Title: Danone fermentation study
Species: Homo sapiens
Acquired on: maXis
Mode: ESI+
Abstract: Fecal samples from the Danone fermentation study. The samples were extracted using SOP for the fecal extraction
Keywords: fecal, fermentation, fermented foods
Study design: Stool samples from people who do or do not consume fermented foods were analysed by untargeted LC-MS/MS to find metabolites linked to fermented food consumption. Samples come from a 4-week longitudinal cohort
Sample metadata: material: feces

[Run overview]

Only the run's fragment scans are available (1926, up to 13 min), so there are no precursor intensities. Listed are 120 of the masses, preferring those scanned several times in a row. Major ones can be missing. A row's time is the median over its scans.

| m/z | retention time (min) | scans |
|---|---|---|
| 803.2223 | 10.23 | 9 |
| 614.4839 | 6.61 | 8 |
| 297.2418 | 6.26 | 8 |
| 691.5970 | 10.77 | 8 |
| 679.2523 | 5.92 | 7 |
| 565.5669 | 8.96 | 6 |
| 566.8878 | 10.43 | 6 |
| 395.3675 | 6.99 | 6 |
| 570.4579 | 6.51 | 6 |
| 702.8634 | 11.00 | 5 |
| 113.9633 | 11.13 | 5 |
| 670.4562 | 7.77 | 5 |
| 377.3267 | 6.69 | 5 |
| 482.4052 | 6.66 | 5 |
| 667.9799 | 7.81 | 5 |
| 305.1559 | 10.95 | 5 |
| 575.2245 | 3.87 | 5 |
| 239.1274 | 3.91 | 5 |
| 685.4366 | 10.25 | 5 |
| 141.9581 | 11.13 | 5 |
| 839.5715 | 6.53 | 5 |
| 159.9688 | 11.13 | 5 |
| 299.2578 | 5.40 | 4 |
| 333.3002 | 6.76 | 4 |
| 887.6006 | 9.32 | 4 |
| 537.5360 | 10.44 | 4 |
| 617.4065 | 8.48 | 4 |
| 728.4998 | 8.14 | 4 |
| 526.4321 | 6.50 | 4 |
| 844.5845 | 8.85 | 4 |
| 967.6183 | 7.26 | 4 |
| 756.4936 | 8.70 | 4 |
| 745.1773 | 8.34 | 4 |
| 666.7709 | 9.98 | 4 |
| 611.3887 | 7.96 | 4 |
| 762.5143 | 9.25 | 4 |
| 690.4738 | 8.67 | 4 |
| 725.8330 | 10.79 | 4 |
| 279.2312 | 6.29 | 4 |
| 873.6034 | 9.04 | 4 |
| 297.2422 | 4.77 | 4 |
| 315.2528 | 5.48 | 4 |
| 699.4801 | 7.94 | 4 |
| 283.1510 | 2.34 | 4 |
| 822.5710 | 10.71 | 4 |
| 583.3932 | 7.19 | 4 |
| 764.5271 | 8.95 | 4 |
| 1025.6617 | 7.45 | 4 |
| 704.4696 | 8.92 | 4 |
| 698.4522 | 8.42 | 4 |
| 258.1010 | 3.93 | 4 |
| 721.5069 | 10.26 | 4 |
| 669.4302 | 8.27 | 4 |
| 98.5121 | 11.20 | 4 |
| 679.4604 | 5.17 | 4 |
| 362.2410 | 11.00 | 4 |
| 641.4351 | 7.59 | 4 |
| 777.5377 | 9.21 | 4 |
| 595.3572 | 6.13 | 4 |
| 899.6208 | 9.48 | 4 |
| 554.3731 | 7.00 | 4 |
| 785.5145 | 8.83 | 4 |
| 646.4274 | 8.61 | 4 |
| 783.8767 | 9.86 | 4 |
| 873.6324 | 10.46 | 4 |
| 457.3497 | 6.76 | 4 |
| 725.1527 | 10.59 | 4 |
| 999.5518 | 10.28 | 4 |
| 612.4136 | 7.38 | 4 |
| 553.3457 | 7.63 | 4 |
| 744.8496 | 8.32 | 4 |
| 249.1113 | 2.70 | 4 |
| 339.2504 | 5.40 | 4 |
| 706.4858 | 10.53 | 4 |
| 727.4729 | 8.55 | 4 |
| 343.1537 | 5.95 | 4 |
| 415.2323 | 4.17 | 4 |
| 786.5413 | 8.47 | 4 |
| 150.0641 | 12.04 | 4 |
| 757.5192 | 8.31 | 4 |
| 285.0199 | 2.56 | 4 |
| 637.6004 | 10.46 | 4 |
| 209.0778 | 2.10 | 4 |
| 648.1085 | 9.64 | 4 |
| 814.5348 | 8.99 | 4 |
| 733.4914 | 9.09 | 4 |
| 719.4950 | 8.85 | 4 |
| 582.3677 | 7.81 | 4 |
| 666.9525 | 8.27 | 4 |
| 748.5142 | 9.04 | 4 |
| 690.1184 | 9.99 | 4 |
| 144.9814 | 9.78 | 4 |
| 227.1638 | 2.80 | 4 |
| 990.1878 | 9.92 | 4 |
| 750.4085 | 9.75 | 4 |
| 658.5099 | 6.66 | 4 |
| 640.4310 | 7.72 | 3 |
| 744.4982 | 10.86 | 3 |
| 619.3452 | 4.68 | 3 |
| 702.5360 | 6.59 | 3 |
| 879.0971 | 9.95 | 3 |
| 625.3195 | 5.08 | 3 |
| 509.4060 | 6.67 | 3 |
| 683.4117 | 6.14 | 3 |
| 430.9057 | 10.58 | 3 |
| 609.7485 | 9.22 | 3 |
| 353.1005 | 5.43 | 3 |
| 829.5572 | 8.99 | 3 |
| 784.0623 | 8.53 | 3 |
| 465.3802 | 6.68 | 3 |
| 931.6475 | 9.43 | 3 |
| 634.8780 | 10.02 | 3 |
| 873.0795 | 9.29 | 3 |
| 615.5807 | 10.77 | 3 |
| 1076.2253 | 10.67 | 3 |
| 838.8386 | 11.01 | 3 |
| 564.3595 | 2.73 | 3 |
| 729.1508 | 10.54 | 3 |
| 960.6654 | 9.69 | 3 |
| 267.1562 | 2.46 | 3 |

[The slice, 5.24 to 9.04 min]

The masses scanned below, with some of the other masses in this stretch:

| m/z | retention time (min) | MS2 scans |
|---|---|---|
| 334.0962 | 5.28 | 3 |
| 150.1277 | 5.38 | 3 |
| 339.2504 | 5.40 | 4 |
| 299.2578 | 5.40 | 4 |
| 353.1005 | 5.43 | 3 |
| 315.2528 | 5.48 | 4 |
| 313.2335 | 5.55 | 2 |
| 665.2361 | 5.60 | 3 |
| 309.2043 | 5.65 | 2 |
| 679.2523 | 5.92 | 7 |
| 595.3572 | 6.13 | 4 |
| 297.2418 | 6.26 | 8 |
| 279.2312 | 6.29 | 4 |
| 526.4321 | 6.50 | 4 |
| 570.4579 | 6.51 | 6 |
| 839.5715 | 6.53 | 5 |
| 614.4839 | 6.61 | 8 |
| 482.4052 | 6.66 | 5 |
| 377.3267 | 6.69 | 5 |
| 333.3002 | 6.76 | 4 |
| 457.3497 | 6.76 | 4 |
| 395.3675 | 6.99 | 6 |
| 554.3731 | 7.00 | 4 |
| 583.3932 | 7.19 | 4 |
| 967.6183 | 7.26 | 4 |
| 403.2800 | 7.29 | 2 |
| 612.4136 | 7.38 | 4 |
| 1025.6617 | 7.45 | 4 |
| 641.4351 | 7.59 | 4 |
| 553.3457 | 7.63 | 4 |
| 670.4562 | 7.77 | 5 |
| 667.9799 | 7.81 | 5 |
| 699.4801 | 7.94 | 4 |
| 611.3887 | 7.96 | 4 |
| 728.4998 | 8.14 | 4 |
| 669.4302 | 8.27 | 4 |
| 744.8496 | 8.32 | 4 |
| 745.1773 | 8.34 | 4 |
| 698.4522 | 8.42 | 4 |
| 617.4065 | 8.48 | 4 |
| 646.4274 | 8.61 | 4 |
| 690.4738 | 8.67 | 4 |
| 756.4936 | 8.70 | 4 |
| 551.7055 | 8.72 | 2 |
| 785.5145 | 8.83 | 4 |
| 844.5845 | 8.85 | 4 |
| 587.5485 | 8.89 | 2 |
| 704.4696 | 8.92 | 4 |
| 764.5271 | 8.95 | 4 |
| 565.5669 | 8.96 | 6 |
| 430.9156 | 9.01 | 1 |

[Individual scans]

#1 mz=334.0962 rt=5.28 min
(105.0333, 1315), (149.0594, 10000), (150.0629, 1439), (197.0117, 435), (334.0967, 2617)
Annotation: Unassigned.

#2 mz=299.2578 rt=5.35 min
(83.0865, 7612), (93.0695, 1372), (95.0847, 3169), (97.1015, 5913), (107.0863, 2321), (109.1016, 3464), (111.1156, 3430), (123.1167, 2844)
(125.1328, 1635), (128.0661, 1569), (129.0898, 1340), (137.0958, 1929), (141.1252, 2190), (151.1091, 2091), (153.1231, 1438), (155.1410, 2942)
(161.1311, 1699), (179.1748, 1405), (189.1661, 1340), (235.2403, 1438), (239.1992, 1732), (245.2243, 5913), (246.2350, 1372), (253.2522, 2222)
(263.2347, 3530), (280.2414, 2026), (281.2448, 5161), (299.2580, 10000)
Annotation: Composition C18H35O3+; not identified further. This scan alone may not settle the call.

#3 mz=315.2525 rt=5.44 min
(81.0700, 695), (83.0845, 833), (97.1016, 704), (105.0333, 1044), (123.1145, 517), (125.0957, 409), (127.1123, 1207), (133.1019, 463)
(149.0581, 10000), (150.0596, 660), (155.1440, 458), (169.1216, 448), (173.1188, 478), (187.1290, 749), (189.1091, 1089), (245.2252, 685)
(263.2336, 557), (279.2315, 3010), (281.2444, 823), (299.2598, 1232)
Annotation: Composition C18H35O4+; not identified further. This scan alone may not settle the call. Some main peaks are unassigned, so the spectrum may be mixed.

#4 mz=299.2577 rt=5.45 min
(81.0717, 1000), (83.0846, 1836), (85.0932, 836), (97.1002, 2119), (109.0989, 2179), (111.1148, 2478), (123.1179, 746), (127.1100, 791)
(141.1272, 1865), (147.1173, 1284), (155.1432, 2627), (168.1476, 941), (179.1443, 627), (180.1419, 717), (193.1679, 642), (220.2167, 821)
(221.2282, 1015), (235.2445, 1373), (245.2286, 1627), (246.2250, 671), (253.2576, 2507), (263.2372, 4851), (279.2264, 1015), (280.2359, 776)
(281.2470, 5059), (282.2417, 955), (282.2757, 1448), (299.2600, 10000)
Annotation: Tentative formulas, best first: C18H35O3+, score 0.91. If C18H35O3+: fragments: 281.2470 C18H33O2+, 263.2372 C18H31O+, 155.1432 C10H19O+, 147.1173 C11H15+, 141.1272 C9H17O+, 97.1002 C7H13+, 83.0846 C6H11+. Neutral losses: H2O to 281.2470, 2 H2O to 263.2372.

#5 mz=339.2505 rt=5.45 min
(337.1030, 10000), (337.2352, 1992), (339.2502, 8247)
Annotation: Best ion formula, uncertain: C18H36NaO4+.

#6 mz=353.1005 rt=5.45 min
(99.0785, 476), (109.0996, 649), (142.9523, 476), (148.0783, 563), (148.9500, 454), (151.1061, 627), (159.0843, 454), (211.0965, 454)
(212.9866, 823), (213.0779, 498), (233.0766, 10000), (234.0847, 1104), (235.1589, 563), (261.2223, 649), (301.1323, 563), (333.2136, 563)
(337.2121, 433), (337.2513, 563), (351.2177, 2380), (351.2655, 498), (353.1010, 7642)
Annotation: Composition C18H18NaO6+; not identified further. This scan alone may not settle the call.

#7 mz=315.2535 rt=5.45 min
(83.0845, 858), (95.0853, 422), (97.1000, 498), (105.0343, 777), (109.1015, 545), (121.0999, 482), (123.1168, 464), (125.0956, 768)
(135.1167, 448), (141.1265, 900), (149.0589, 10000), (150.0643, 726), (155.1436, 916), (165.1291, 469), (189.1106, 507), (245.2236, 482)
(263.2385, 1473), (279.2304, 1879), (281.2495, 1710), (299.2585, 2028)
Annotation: Likely formula C18H34O4 ([M+H]+, ion C18H35O4+).

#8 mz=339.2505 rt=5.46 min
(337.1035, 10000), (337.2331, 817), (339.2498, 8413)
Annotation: Best ion formula, uncertain: C18H36NaO4+.

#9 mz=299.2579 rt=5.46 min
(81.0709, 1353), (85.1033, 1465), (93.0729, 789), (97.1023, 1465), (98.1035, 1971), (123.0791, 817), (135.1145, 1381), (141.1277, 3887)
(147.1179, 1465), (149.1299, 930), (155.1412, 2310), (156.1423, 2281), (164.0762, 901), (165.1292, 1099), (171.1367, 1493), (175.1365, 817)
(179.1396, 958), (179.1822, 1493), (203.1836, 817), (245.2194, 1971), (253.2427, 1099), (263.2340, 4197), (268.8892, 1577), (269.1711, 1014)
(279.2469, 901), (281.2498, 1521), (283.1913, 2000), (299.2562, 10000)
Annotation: Composition C18H35O3+; not identified further.

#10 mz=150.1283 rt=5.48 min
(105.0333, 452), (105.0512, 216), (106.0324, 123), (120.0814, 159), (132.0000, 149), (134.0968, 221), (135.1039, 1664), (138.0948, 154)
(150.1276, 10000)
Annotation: Best ion formula, uncertain: C10H16N+.
Fragment ions: 120.0814 C8H10N+ (loss of C2H6); 134.0968 C9H12N+ (loss of CH4); 135.1039 C9H13N+•; 150.1276 C10H16N+ (precursor)

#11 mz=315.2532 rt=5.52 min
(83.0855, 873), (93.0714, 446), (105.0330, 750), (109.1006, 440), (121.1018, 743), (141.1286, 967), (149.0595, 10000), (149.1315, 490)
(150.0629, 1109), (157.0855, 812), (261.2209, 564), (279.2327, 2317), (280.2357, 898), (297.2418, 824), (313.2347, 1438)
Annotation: Likely formula C18H34O4 ([M+H]+, ion C18H35O4+).

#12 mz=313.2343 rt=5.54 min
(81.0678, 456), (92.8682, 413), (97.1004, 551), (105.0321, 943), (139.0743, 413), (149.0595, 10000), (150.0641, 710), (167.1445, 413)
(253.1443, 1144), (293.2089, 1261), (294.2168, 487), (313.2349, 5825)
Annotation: Composition C16H34NaO4+; not identified further. This ion alone may not settle the call.

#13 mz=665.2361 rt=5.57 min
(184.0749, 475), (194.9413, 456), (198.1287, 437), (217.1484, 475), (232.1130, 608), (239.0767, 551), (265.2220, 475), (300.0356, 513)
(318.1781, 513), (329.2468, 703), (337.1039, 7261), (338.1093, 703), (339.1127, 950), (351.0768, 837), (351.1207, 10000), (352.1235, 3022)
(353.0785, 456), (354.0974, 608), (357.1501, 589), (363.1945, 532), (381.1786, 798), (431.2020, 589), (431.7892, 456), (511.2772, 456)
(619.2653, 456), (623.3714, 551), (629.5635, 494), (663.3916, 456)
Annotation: Best ion formula, uncertain: C30H38N6NaO8S+.
Ranked candidates for C30H38N6O8S [M+Na]+: Cc1cc2cc(Oc3ccnc(Nc4cccc(CS(=O)(=O)NCCN(C)C)c4)n3)ccc2n1C1OC(CO)C(O)C(O)C1O (in silico) (11%); something else (89%)
Fragment ions: 198.1287 C9H21NNaS+; 217.1484 C9H21N4S+; 265.2220 C11H29N4O3+; 511.2772 C28H36N6NaO2+ (loss of C2H2O6S)

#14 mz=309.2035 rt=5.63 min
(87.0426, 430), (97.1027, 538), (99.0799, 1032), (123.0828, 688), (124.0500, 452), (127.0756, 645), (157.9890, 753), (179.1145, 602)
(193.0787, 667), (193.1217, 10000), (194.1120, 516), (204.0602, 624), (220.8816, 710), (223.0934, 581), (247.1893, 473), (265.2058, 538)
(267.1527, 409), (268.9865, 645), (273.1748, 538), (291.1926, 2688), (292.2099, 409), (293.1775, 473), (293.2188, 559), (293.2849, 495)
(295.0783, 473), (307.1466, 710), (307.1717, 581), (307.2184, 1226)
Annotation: Tentative formulas, best first: C13H29N2O6+, score 0.19. Neutral losses: H2O to 291.1926. Small ions: 127.0756 C7H11O2+.

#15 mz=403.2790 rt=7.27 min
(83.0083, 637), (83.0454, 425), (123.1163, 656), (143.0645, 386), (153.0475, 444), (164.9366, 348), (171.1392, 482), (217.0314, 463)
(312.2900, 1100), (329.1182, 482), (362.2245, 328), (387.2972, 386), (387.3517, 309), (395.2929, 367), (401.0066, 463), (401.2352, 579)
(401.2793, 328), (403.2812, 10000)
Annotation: Best ion formula, uncertain: C23H40NaO4+. This scan alone may not settle the call.

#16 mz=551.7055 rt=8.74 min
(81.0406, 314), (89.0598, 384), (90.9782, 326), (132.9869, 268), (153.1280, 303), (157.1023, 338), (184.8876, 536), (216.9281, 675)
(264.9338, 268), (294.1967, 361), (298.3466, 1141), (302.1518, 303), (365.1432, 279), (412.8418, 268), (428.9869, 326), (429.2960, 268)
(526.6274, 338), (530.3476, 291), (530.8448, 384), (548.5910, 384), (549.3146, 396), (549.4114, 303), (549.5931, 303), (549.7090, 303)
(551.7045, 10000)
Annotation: Small ions: 153.1280 C10H17O+, 89.0598 C4H9O2+. Commonly read as 89.0598 (polyethylene glycol unit), though other structures fit.

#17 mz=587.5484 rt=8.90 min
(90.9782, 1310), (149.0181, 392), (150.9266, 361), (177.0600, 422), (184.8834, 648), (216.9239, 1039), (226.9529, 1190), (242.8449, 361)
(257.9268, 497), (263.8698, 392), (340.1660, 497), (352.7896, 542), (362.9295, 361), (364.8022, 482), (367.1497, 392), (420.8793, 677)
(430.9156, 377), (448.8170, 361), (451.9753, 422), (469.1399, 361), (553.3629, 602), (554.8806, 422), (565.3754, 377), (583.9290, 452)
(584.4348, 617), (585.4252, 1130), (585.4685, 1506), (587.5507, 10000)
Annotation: Composition C36H72N2NaO2+; not identified further. This ion alone may not settle the call.

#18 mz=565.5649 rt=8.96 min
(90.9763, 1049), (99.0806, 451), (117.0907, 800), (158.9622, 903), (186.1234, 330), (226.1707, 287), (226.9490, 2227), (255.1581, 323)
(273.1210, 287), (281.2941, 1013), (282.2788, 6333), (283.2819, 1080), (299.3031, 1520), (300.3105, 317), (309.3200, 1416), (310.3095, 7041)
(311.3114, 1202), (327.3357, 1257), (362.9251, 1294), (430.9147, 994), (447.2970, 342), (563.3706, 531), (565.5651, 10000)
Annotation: Likely N-[2-(hexadecanoylamino)ethyl]octadecanamide, CCCCCCCCCCCCCCCCCC(=O)NCCNC(=O)CCCCCCCCCCCCCCC or a close isomer (C36H72N2O2, [M+H]+).
Fragment ions: 99.0806 C6H11O+; 117.0907 C6H13O2+; 281.2941 C18H37N2+; 282.2788 C18H36NO+; 310.3095 C20H40NO+; 327.3357 C20H43N2O+; 565.5651 C36H73N2O2+ (precursor)

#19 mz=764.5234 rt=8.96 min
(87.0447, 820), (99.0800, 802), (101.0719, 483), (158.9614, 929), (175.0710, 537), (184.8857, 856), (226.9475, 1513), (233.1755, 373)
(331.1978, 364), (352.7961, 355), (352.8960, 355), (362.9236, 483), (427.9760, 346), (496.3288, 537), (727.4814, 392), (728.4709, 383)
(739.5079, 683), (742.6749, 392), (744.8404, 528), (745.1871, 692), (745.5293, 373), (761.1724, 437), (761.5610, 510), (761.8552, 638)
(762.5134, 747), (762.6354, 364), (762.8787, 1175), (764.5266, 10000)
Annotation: Best ion formula, uncertain: C43H75NO8P+. This scan alone may not settle the call.

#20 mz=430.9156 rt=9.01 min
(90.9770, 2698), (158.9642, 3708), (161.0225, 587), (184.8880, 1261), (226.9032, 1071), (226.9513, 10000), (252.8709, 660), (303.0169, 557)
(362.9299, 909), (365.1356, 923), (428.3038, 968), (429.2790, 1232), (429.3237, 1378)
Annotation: Likely salt cluster ion.

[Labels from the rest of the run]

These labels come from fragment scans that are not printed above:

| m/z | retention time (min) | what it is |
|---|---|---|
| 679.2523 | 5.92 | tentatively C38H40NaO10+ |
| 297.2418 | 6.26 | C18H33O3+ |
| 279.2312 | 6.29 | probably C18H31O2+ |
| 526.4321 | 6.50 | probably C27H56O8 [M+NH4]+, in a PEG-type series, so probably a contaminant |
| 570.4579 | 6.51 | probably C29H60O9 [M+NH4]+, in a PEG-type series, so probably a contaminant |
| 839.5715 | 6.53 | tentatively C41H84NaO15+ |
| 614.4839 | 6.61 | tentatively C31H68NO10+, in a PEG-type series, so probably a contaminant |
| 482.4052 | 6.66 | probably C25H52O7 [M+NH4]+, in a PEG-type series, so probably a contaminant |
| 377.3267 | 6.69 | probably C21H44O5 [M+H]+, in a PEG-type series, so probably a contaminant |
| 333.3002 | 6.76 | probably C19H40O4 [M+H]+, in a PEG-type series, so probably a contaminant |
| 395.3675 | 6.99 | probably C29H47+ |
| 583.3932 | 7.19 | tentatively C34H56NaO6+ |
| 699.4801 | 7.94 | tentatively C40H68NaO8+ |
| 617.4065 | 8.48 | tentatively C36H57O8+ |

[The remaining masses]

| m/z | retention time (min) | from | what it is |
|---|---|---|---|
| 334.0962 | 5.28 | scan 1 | unknown |
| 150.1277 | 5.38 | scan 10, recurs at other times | tentatively C10H16N+ (perhaps background, or a peak's tail) |
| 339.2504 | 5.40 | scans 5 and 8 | tentatively C18H36NaO4+ |
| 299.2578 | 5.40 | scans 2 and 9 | probably C18H35O3+ |
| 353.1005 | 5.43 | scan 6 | probably C18H18NaO6+ |
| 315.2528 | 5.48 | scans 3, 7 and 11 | probably C18H34O4 [M+H]+ |
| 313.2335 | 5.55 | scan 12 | probably C16H34NaO4+ |
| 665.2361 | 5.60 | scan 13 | tentatively C30H38N6NaO8S+ |
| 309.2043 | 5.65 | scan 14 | unknown |
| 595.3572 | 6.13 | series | likely a PEG-type polymer or detergent, one of a series with steps of C2H4O |
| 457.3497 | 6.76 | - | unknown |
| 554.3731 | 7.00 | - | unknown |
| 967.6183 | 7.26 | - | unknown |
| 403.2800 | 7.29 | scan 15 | tentatively C23H40NaO4+ |
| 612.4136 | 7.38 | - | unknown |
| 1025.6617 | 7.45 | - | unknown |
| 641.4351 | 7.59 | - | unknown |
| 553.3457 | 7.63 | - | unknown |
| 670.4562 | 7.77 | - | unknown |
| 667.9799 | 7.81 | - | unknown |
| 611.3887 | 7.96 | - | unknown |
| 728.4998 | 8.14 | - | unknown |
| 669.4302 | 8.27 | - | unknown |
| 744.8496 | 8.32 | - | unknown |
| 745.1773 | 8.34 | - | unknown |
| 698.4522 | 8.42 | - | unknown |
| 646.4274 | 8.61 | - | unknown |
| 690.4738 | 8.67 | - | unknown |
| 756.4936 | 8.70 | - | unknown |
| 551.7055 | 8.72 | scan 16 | unknown |
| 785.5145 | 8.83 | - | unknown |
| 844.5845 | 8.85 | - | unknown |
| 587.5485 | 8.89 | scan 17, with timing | probably [M+Na]+ of the molecule that gives 565.5669 (likely N-[2-(hexadecanoylamino)ethyl]octadecanamide or an isomer), usually a lab contaminant |
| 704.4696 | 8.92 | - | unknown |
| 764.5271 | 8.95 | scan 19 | tentatively C43H75NO8P+ |
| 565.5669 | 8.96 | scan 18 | likely N-[2-(hexadecanoylamino)ethyl]octadecanamide or an isomer, C36H72N2O2 [M+H]+, usually a lab contaminant |
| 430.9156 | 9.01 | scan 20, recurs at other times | probably a salt cluster ion (perhaps background, or a peak's tail) |

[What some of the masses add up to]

- At 8.96 min, 2 masses probably come from one molecule, likely N-[2-(hexadecanoylamino)ethyl]octadecanamide or an isomer (C36H72N2O2), usually a lab contaminant: 565.5669 [M+H]+ and 587.5485 [M+Na]+.